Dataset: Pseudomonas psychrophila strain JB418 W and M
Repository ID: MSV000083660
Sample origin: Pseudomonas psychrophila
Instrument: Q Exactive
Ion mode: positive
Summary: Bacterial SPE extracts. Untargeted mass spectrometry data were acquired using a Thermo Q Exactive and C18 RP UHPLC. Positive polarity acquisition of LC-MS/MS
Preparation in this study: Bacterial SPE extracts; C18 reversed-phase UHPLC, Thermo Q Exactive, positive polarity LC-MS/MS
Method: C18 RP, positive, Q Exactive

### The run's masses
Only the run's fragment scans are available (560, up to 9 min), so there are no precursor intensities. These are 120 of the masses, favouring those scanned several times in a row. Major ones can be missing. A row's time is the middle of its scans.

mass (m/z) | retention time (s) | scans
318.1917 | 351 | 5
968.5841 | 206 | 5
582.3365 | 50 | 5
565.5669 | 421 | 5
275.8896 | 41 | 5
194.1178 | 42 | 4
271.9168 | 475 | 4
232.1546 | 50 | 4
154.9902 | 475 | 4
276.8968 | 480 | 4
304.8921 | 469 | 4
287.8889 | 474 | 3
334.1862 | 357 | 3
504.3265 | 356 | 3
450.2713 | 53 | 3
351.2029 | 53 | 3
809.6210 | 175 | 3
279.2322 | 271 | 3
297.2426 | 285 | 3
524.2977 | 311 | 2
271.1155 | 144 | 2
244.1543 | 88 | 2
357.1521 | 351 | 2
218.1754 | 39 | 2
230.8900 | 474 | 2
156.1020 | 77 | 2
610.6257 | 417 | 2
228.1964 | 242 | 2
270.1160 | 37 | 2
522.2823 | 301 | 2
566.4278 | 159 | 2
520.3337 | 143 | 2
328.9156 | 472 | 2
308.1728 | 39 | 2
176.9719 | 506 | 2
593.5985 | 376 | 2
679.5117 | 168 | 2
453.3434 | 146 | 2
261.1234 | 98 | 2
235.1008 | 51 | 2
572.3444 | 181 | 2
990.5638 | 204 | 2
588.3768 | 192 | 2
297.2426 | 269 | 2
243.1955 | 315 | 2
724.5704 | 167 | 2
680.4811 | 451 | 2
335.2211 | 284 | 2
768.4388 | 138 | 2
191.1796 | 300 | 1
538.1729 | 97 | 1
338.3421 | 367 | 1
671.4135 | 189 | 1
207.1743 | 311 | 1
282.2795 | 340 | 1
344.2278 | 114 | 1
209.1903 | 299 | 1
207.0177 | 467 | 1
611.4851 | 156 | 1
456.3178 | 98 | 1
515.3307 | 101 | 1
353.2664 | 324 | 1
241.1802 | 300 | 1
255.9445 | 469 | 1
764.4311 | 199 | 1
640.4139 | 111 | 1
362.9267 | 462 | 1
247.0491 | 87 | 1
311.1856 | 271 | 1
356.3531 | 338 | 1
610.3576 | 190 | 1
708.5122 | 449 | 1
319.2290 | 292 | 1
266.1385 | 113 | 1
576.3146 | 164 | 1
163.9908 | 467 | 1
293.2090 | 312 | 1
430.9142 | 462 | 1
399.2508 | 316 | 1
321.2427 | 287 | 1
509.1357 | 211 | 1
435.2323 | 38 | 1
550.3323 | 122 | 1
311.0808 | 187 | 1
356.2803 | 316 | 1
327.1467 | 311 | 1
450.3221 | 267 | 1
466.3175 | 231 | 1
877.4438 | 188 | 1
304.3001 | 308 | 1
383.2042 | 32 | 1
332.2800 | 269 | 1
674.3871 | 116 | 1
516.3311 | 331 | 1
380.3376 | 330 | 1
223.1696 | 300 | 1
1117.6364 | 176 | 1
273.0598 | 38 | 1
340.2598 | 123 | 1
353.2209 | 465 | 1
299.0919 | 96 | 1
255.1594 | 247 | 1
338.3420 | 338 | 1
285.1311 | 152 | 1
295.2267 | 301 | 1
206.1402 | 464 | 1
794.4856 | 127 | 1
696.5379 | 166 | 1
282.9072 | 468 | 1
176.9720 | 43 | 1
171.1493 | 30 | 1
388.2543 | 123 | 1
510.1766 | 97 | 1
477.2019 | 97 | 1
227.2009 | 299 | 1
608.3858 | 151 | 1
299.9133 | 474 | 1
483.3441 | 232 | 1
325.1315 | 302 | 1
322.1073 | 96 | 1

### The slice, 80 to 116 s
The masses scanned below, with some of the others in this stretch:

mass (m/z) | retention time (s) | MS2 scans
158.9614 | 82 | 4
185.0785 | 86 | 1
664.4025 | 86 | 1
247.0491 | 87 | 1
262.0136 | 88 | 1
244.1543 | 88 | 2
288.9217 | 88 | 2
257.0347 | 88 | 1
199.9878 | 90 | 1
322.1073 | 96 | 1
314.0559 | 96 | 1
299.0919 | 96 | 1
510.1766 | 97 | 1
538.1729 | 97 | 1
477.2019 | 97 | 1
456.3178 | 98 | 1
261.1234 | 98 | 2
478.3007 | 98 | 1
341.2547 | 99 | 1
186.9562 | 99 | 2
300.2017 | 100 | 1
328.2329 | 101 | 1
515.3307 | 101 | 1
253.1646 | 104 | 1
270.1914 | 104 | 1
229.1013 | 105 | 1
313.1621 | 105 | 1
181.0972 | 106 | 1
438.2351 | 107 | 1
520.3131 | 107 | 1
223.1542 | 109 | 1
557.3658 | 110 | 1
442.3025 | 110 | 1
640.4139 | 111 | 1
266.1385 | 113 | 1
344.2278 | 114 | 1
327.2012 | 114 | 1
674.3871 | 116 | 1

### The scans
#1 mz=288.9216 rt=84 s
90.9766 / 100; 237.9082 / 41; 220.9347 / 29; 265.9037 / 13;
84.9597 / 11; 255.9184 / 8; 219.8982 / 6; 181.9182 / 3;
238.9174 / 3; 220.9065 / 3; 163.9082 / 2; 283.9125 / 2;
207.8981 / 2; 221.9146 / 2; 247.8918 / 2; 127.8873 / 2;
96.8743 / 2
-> Likely inorganic or metal-containing ion.

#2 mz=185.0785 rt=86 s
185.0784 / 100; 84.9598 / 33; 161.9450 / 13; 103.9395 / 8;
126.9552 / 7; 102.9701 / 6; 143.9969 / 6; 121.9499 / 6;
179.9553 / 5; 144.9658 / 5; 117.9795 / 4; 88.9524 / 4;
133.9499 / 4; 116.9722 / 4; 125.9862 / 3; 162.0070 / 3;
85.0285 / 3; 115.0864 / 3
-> Tentative composition C7H14NaO4+. This ion alone may not settle the call.

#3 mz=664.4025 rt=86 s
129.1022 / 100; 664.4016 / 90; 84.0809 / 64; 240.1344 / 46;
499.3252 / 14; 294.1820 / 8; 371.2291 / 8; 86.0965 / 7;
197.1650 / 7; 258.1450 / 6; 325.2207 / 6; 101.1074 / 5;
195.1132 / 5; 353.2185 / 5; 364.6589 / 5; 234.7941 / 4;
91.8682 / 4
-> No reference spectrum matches. No confident formula. Fragments with one fitting formula: 101.1074 C5H13N2+, 86.0965 C5H12N+, 84.0809 C5H10N+.

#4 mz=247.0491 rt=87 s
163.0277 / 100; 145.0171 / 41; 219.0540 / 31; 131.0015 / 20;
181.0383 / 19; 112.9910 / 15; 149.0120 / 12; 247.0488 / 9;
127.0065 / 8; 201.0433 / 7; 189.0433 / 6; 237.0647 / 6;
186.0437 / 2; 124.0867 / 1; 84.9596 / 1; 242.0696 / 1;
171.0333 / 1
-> Likely metal adduct ion.

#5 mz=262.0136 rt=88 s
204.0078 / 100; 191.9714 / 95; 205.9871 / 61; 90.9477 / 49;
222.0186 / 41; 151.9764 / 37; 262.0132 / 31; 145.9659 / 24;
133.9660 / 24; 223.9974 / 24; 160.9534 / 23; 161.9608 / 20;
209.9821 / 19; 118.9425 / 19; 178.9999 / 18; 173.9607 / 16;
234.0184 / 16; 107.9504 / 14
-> Likely inorganic or metal-containing ion.

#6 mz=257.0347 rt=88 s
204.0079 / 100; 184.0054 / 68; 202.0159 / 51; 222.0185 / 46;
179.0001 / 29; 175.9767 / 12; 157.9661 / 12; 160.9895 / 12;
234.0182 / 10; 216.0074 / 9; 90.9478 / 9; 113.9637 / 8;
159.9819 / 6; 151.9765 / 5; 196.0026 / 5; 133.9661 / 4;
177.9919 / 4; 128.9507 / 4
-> Reads as iron adduct ion (FeC9H15NO4+).

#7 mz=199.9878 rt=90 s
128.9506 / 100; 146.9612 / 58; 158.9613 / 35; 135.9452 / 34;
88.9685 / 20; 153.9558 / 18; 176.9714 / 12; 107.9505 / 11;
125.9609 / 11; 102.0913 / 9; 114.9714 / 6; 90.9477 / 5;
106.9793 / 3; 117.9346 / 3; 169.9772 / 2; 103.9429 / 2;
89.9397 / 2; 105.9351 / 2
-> Likely inorganic or metal-containing ion.

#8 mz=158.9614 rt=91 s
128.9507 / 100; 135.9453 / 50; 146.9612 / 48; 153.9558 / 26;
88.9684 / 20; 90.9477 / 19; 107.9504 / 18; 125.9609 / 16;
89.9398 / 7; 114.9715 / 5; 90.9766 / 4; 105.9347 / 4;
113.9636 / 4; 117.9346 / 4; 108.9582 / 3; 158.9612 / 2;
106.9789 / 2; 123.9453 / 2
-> Likely salt cluster ion.

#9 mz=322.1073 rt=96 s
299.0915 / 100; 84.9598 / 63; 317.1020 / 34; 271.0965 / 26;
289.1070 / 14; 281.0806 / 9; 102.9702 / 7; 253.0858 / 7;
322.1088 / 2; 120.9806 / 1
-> Reads as calcium adduct ion (CaC13H20N3O4+).

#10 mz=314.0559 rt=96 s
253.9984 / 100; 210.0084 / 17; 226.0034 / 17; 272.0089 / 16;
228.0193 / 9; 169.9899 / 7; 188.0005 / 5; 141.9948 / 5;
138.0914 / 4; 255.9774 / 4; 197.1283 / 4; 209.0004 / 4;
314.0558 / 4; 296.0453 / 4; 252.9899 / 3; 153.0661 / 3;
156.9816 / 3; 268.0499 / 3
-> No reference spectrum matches. No confident formula. Neutral losses: C3H6 to 272.0089.

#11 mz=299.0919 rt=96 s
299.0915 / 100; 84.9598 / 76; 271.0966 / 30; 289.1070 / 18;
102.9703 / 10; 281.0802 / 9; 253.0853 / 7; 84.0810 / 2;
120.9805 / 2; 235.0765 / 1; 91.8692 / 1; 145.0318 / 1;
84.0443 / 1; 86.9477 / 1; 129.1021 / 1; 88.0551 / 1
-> Reads as calcium adduct ion (CaC11H19N2O5+).

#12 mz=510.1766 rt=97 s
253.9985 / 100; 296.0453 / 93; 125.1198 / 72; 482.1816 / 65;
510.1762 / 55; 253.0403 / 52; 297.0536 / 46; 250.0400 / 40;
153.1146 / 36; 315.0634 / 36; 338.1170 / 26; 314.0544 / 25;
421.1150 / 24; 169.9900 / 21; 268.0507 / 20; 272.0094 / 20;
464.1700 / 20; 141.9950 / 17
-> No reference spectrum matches. No confident formula. Neutral losses: CO to 482.1816, CH2O2 to 464.1700.

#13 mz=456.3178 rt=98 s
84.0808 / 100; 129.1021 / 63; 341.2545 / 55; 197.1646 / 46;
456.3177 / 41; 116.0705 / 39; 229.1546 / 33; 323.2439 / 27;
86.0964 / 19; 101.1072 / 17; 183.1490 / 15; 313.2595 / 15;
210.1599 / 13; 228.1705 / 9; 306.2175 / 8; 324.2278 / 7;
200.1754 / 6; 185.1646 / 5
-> C22H42N5O5+; most likely C22H41N5O5 as [M+H]+. No structure assigned.
Peak assignments:
84.0808 C5H10N+
86.0964 C5H12N+
101.1072 C5H13N2+
116.0705 C5H10NO2+
129.1021 C6H13N2O+
183.1490 C10H19N2O+
185.1646 C10H21N2O+
197.1646 C11H21N2O+
200.1754 C10H22N3O+
210.1599 C11H20N3O+
228.1705 C11H22N3O2+
229.1546 C11H21N2O3+
306.2175 C17H28N3O2+ loss of C5H14N2O3
313.2595 C16H33N4O2+ loss of C6H9NO3
323.2439 C17H31N4O2+ loss of C5H11NO3
324.2278 C17H30N3O3+ loss of C5H12N2O2
341.2545 C17H33N4O3+ loss of C5H9NO2
456.3177 C22H42N5O5+ precursor
Ranked candidates for C22H41N5O5 [M+H]+:
CC(C)CC(NC(=O)C(NC(=O)C(N)CCCCN)C(C)C)C(=O)N1CCCC1C(=O)O (in silico), p=0.09
CCC(C)C(NC(=O)C(NC(=O)C(N)CCCCN)C(C)C)C(=O)N1CCCC1C(=O)O (in silico), p=0.03
none of these, p=0.88

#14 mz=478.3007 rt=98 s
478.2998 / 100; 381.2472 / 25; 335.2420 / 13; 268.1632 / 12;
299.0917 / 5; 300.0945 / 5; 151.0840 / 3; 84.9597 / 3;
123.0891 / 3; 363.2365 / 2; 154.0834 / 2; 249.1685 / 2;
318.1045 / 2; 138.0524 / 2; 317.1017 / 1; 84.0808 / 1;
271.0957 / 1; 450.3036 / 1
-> Elutes with scan 13, and together they fit one molecule, C22H41N5O5, as [M+H]+ there and [M+Na]+ here. The ion is then C22H41N5NaO5+.
Peak assignments:
84.0808 C5H10N+
123.0891 C5H12N2Na+
138.0524 C5H9NNaO2+
151.0840 C6H12N2NaO+
154.0834 C6H13NNaO2+
268.1632 C11H23N3NaO3+
335.2420 C16H32N4NaO2+ loss of C6H9NO3
363.2365 C17H32N4NaO3+ loss of C5H9NO2
381.2472 C17H34N4NaO4+ loss of C5H7NO
450.3036 C21H41N5NaO4+ loss of CO
478.2998 C22H41N5NaO5+ precursor

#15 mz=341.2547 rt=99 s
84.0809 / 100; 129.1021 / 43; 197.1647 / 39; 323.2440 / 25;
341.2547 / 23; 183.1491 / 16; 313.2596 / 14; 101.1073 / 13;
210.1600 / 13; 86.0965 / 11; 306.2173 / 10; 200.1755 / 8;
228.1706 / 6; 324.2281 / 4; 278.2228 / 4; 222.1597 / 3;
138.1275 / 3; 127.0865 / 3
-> The ion is C17H33N4O3+. Class: Carboxylic acids and derivatives.
Peak assignments:
84.0809 C5H10N+
86.0965 C5H12N+
101.1073 C5H13N2+
129.1021 C6H13N2O+
183.1491 C10H19N2O+ loss of C7H14N2O2
197.1647 C11H21N2O+ loss of C6H12N2O2
200.1755 C10H22N3O+ loss of C7H11NO2
210.1600 C11H20N3O+ loss of C6H13NO2
228.1706 C11H22N3O2+ loss of C6H11NO
306.2173 C17H28N3O2+ loss of H2O + NH3
313.2596 C16H33N4O2+ loss of CO
323.2440 C17H31N4O2+ loss of H2O
324.2281 C17H30N3O3+ loss of NH3
341.2547 C17H33N4O3+ precursor

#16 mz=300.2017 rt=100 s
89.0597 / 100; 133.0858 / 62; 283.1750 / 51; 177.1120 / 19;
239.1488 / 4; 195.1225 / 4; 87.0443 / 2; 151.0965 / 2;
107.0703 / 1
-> [M+NH4]+ of C12H26O7: Hexaethylene glycol, OCCOCCOCCOCCOCCOCCO. Class: Organooxygen compounds.
Peak assignments:
89.0597 C4H9O2+ (piece *CCOCCO)
133.0858 C6H13O3+ (piece *CCOCCOCCO)
283.1750 C12H27O7+ loss of NH3
Ranked candidates for C12H26O7 [M+NH4]+:
Hexaethylene glycol, OCCOCCOCCOCCOCCOCCO, p=0.95
none of these, p=0.05

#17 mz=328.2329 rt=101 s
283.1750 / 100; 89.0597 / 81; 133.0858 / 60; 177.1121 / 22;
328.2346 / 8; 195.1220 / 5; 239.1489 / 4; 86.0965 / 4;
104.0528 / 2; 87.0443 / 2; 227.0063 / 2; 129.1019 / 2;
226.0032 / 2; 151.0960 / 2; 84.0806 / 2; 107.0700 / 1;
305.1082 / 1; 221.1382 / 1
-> [M+NH4]+ of C14H30O7; best candidate, uncertain: CCOCCOCCOCCOCCOCCOCCO. Class: Organooxygen compounds.
Peak assignments:
89.0597 C4H9O2+
133.0858 C6H13O3+
177.1121 C8H17O4+
195.1220 C8H19O5+ loss of C6H15NO2
283.1750 C12H27O7+ loss of C2H7N
328.2346 C14H34NO7+ precursor
Ranked candidates for C14H30O7 [M+NH4]+:
CCOCCOCCOCCOCCOCCOCCO, p=0.63
none of these, p=0.37

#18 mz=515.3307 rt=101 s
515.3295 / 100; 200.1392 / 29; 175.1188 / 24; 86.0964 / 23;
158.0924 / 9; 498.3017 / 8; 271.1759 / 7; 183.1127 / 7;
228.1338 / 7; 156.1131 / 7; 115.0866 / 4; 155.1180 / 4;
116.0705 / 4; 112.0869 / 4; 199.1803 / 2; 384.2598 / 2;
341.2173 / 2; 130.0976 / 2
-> C22H43N8O6+; most likely C22H42N8O6 as [M+H]+. No structure assigned. Class: Polypeptides.
Peak assignments:
86.0964 C5H12N+
112.0869 C5H10N3+
115.0866 C5H11N2O+
116.0705 C5H10NO2+
130.0976 C5H12N3O+
155.1180 C8H15N2O+
156.1131 C7H14N3O+
158.0924 C6H12N3O2+
175.1188 C6H15N4O2+
183.1127 C9H15N2O2+
199.1803 C11H23N2O+
200.1392 C9H18N3O2+
228.1338 C10H18N3O3+
271.1759 C12H23N4O3+
341.2173 C16H29N4O4+ loss of C6H14N4O2
384.2598 C18H34N5O4+ loss of C4H9N3O2
498.3017 C22H40N7O6+ loss of NH3
515.3295 C22H43N8O6+ precursor

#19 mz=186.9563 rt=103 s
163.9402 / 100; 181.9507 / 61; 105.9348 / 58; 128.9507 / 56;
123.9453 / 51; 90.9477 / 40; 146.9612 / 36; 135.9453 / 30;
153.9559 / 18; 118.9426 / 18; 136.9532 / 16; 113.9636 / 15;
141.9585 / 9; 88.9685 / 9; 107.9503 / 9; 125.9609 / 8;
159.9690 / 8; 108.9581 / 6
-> Likely inorganic or metal-containing ion.

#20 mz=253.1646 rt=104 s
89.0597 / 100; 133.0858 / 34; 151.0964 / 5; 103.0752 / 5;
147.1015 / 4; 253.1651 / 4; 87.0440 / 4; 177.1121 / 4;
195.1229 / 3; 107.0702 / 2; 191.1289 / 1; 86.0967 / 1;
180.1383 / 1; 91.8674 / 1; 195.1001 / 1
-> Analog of Tetraethyleneglycol monobutyl ether (CCCCOCCOCCOCCOCCO); mass difference +1.9793, +O -CH2. Ion C11H25O6+, neutral C11H24O6.
Peak assignments:
87.0440 C4H7O2+
89.0597 C4H9O2+ loss of C7H16O4
103.0752 C5H11O2+ loss of C6H14O4
107.0702 C4H11O3+ loss of C7H14O3
133.0858 C6H13O3+ loss of C5H12O3
147.1015 C7H15O3+ loss of C4H10O3
151.0964 C6H15O4+ loss of C5H10O2
177.1121 C8H17O4+ loss of C3H8O2
195.1229 C8H19O5+ loss of C3H6O
253.1651 C11H25O6+ precursor

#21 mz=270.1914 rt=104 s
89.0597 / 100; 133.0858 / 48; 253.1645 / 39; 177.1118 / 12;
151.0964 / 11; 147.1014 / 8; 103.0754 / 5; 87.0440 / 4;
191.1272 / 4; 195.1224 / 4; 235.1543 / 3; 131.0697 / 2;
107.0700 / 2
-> C11H28NO6+; most likely C11H24O6 as [M+NH4]+. No structure assigned. Class: Organooxygen compounds.
Peak assignments:
89.0597 C4H9O2+
103.0754 C5H11O2+
133.0858 C6H13O3+
147.1014 C7H15O3+
151.0964 C6H15O4+ loss of C5H13NO2
177.1118 C8H17O4+
253.1645 C11H25O6+ loss of NH3
Ranked candidates for C11H24O6 [M+NH4]+:
CC(CO)OCCOCCOCCOCCO (in silico), p=0.10
CC(O)COCCOCCOCCOCCO, p=0.10
2,5,8,11,14-Pentaoxahexadecan-16-ol, COCCOCCOCCOCCOCCO, p=0.07
none of these, p=0.73

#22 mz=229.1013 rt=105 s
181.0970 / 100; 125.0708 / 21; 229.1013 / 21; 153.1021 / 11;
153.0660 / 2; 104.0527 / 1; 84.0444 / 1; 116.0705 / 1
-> [M+H]+ of C10H16N2O2S; a weak lead is cyclo(methionylpropyl), CSCCC1NC(=O)C2CCCN2C1=O or something close to it.
Peak assignments:
125.0708 C6H9N2O+ loss of C4H8OS
153.1021 C8H13N2O+ loss of C2H4OS
181.0970 C9H13N2O2+ loss of CH4S
229.1013 C10H17N2O2S+ precursor

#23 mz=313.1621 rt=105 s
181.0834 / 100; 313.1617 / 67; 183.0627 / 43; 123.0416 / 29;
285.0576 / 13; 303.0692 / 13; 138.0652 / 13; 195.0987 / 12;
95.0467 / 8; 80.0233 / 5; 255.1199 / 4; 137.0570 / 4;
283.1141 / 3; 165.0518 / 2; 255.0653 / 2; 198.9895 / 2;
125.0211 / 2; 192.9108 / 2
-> C14H26NaO6+; most likely C14H26O6 as [M+Na]+. No structure assigned.
Peak assignments:
95.0467 C4H8NaO+
123.0416 C5H8NaO2+ loss of C9H18O4
181.0834 C8H14NaO3+ loss of C6H12O3
183.0627 C7H12NaO4+ loss of C7H14O2
195.0987 C9H16NaO3+ loss of C5H10O3
255.1199 C11H20NaO5+ loss of C3H6O
313.1617 C14H26NaO6+ precursor

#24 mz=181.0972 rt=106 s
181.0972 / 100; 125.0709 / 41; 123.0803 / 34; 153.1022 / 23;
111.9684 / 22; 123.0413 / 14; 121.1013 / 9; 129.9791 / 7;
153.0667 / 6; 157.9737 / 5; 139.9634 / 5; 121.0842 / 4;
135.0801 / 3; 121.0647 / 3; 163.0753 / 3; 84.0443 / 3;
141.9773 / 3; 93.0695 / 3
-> Tentative composition C9H13N2O2+. Possibly formed in the source.
Peak assignments:
84.0443 C4H6NO+ loss of C5H7NO
93.0695 C7H9+ loss of C2H4N2O2
121.0647 C8H9O+ loss of CH4N2O
123.0803 C8H11O+ loss of CH2N2O
125.0709 C6H9N2O+ loss of C3H4O
153.0667 C7H9N2O2+ loss of C2H4
153.1022 C8H13N2O+ loss of CO
181.0972 C9H13N2O2+ precursor

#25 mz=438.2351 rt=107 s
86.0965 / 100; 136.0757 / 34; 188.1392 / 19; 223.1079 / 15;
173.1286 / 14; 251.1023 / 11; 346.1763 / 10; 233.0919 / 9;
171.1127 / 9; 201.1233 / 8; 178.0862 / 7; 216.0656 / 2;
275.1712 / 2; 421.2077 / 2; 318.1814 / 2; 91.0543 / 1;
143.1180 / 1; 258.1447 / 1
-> C20H32N5O6+; most likely C20H31N5O6 as [M+H]+. No structure assigned.
Peak assignments:
86.0965 C5H12N+
136.0757 C8H10NO+
171.1127 C8H15N2O2+
173.1286 C8H17N2O2+
178.0862 C10H12NO2+
188.1392 C8H18N3O2+
201.1233 C9H17N2O3+
223.1079 C11H15N2O3+
233.0919 C12H13N2O3+
251.1023 C12H15N2O4+ loss of C8H17N3O2
346.1763 C18H24N3O4+ loss of C2H8N2O2

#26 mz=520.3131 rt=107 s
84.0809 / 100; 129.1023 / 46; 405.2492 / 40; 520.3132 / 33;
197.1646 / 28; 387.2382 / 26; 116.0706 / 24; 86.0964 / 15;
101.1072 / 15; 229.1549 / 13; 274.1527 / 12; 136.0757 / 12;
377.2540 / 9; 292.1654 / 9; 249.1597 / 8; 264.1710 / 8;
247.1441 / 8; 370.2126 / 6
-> C26H42N5O6+; most likely C26H41N5O6 as [M+H]+. No structure assigned.
Peak assignments:
84.0809 C5H10N+
86.0964 C5H12N+
101.1072 C5H13N2+
116.0706 C5H10NO2+
129.1023 C6H13N2O+
136.0757 C8H10NO+
197.1646 C11H21N2O+
229.1549 C11H21N2O3+
247.1441 C14H19N2O2+
249.1597 C14H21N2O2+
264.1710 C14H22N3O2+
292.1654 C15H22N3O3+
370.2126 C21H28N3O3+ loss of C5H14N2O3
377.2540 C20H33N4O3+ loss of C6H9NO3
387.2382 C21H31N4O3+ loss of C5H11NO3
405.2492 C21H33N4O4+ loss of C5H9NO2
520.3132 C26H42N5O6+ precursor
Ranked candidates for C26H41N5O6 [M+H]+:
CC(C)CC(NC(=O)C(Cc1ccc(O)cc1)NC(=O)C(N)CCCCN)C(=O)N1CCCC1C(=O)O (in silico), p=0.12
CCC(C)C(NC(=O)C(Cc1ccc(O)cc1)NC(=O)C(N)CCCCN)C(=O)N1CCCC1C(=O)O (in silico), p=0.05
none of these, p=0.83

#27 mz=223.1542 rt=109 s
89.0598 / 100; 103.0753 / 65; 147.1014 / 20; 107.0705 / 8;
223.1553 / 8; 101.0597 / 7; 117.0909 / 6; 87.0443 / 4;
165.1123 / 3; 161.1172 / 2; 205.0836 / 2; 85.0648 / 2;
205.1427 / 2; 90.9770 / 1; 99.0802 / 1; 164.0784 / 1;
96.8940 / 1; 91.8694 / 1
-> C10H23O5+; most likely C10H22O5 as [M+H]+. No structure assigned.
Peak assignments:
89.0598 C4H9O2+ loss of C6H14O3
101.0597 C5H9O2+
103.0753 C5H11O2+ loss of C5H12O3
107.0705 C4H11O3+ loss of C6H12O2
117.0909 C6H13O2+ loss of C4H10O3
147.1014 C7H15O3+ loss of C3H8O2
223.1553 C10H23O5+ precursor
Ranked candidates for C10H22O5 [M+H]+:
CC(O)COC(C)COCCOCCO (in silico), p=0.16
2-[2-[2-(2-hydroxyethoxy)ethoxy]propoxy]propan-1-ol, CC(CO)OCC(C)OCCOCCO, p=0.08
CC(CO)OC(C)COCCOCCO (in silico), p=0.03
none of these, p=0.73

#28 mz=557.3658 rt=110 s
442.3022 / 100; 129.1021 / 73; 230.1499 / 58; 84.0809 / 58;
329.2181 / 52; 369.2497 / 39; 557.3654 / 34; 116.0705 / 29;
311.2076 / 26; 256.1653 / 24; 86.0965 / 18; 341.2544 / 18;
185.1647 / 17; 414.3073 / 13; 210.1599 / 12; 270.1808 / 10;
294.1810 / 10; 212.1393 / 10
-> [M+H]+ of C26H48N6O7; a weak lead is CCC(C)C(NC(=O)C(NC(=O)C(CCCCN)NC(=O)C(N)C(C)O)C(C)C)C(=O)N1CCCC1C(=O)O or something close to it.
Peak assignments:
84.0809 C5H10N+
86.0965 C5H12N+
116.0705 C5H10NO2+
129.1021 C6H13N2O+
185.1647 C10H21N2O+
210.1599 C11H20N3O+
212.1393 C10H18N3O2+
230.1499 C10H20N3O3+
256.1653 C12H22N3O3+
270.1808 C13H24N3O3+
294.1810 C15H24N3O3+
329.2181 C15H29N4O4+
341.2544 C17H33N4O3+
369.2497 C18H33N4O4+ loss of C8H16N2O3
414.3073 C20H40N5O4+ loss of C6H9NO3
442.3022 C21H40N5O5+ loss of C5H9NO2
557.3654 C26H49N6O7+ precursor
Ranked candidates for C26H48N6O7 [M+H]+:
CCC(C)C(NC(=O)C(NC(=O)C(CCCCN)NC(=O)C(N)C(C)O)C(C)C)C(=O)N1CCCC1C(=O)O, p=0.14
none of these, p=0.86

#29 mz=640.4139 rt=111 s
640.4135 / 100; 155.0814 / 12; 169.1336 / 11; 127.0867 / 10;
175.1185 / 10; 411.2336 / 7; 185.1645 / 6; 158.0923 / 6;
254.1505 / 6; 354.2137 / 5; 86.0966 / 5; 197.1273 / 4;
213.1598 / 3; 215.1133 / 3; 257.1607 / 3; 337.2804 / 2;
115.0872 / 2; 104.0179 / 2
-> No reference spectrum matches. No confident formula. Fragments with one fitting formula: 158.0923 C6H12N3O2+, 127.0867 C6H11N2O+, 115.0872 C5H11N2O+, 86.0966 C5H12N+.

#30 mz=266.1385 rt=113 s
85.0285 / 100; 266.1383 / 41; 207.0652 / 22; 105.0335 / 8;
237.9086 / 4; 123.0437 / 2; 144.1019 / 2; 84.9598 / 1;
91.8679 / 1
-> Level 2: Benzoyl-carnitine | C14H20NO4 | [M]+ | C[N+](C)(C)CC(CC(=O)O)OC(=O)c1ccccc1. Compound class: Benzene and substituted derivatives.
Peak assignments:
85.0285 C4H5O2+ acylcarnitine marker
105.0335 C7H5O+ benzoyl
123.0437 C7H7O2+ (piece *OC(=O)c1ccccc1)
144.1019 C7H14NO2+ loss of C7H6O2
207.0652 C11H11O4+ (piece *CC(CC(=O)O)OC(=O)c1ccccc1)
266.1383 C14H20NO4+ precursor

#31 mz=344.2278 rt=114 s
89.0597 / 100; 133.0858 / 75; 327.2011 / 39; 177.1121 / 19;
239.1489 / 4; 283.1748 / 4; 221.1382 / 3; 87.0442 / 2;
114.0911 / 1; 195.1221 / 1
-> [M+NH4]+ of C14H30O8: heptaethylene glycol, OCCOCCOCCOCCOCCOCCOCCO. Class: Organooxygen compounds.
Peak assignments:
89.0597 C4H9O2+ (piece *CCOCCO)
133.0858 C6H13O3+ (piece *CCOCCOCCO)
177.1121 C8H17O4+ (piece *CCOCCOCCOCCO)
327.2011 C14H31O8+ loss of NH3
Ranked candidates for C14H30O8 [M+NH4]+:
heptaethylene glycol, OCCOCCOCCOCCOCCOCCOCCO, p=0.96
none of these, p=0.04

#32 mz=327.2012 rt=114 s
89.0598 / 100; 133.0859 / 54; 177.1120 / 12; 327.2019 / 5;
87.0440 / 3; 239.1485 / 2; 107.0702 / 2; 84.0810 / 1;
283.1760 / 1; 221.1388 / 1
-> Comes out with scan 31, and together they fit one molecule, C14H30O8, as [M+NH4]+ there and [M+H]+ here. That would make the ion C14H31O8+.
Peak assignments:
89.0598 C4H9O2+
133.0859 C6H13O3+ loss of C8H18O5
177.1120 C8H17O4+ loss of C6H14O4
327.2019 C14H31O8+ precursor

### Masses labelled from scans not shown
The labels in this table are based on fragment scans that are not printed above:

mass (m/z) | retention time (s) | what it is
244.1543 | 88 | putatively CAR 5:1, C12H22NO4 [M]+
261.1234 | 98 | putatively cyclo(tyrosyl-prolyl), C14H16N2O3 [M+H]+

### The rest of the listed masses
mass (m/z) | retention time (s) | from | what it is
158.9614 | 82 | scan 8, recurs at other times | probably a salt cluster ion (perhaps background, or a peak's tail)
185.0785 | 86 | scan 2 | tentatively C7H14NaO4+
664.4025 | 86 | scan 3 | unknown
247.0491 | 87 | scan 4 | probably a metal adduct ion
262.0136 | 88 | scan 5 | probably an inorganic or metal-containing ion
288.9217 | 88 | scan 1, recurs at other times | probably an inorganic or metal-containing ion (perhaps background, or a peak's tail)
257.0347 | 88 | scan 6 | probably an iron adduct ion
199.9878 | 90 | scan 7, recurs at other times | probably an inorganic or metal-containing ion (perhaps background, or a peak's tail)
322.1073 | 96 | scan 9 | probably a calcium adduct ion
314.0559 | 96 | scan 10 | unknown
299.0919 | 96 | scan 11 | probably a calcium adduct ion
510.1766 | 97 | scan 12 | unknown
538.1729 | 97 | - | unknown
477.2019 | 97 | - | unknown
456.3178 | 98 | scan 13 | probably C22H41N5O5 [M+H]+
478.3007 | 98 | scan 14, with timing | probably [M+Na]+ of the molecule that gives 456.3178 (C22H41N5O5)
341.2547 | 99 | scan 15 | C17H33N4O3+
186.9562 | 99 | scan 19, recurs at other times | probably an inorganic or metal-containing ion (perhaps background, or a peak's tail)
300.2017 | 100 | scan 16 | Hexaethylene glycol, C12H26O7 [M+NH4]+, usually a lab contaminant
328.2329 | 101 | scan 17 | tentatively CCOCCOCCOCCOCCOCCOCCO, C14H30O7 [M+NH4]+, usually a lab contaminant
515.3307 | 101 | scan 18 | probably C22H42N8O6 [M+H]+
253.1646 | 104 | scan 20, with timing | probably [M+H]+ of the molecule that gives 270.1914 (C11H24O6)
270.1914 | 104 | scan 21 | probably C11H24O6 [M+NH4]+
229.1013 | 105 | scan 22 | tentatively cyclo(methionylpropyl) or an isomer, C10H16N2O2S [M+H]+
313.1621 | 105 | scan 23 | probably C14H26O6 [M+Na]+
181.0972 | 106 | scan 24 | tentatively C9H13N2O2+
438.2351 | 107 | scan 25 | probably C20H31N5O6 [M+H]+
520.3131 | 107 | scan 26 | probably C26H41N5O6 [M+H]+
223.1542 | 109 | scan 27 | probably C10H22O5 [M+H]+
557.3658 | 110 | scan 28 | tentatively CCC(C)C(NC(=O)C(NC(=O)C(CCCCN)NC(=O)C(N)C(C)O)C(C)C)C(=O)N1CCCC1C(=O)O or an isomer, C26H48N6O7 [M+H]+
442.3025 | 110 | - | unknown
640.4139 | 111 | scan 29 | unknown
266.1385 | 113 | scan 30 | putatively Benzoyl-carnitine, C14H20NO4 [M]+
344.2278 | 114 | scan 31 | heptaethylene glycol, C14H30O8 [M+NH4]+, usually a lab contaminant
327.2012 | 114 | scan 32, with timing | probably [M+H]+ of the molecule that gives 344.2278 (heptaethylene glycol), usually a lab contaminant
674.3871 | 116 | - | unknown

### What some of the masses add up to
- At 98 s, 2 masses probably come from one molecule, C22H41N5O5: 456.3178 [M+H]+ and 478.3007 [M+Na]+.
- At 104 s, 2 masses probably come from one molecule, C11H24O6: 270.1914 [M+NH4]+ and 253.1646 [M+H]+.
- At 114 s, 2 masses probably come from one molecule, heptaethylene glycol (C14H30O8), usually a lab contaminant: 344.2278 [M+NH4]+ and 327.2012 [M+H]+.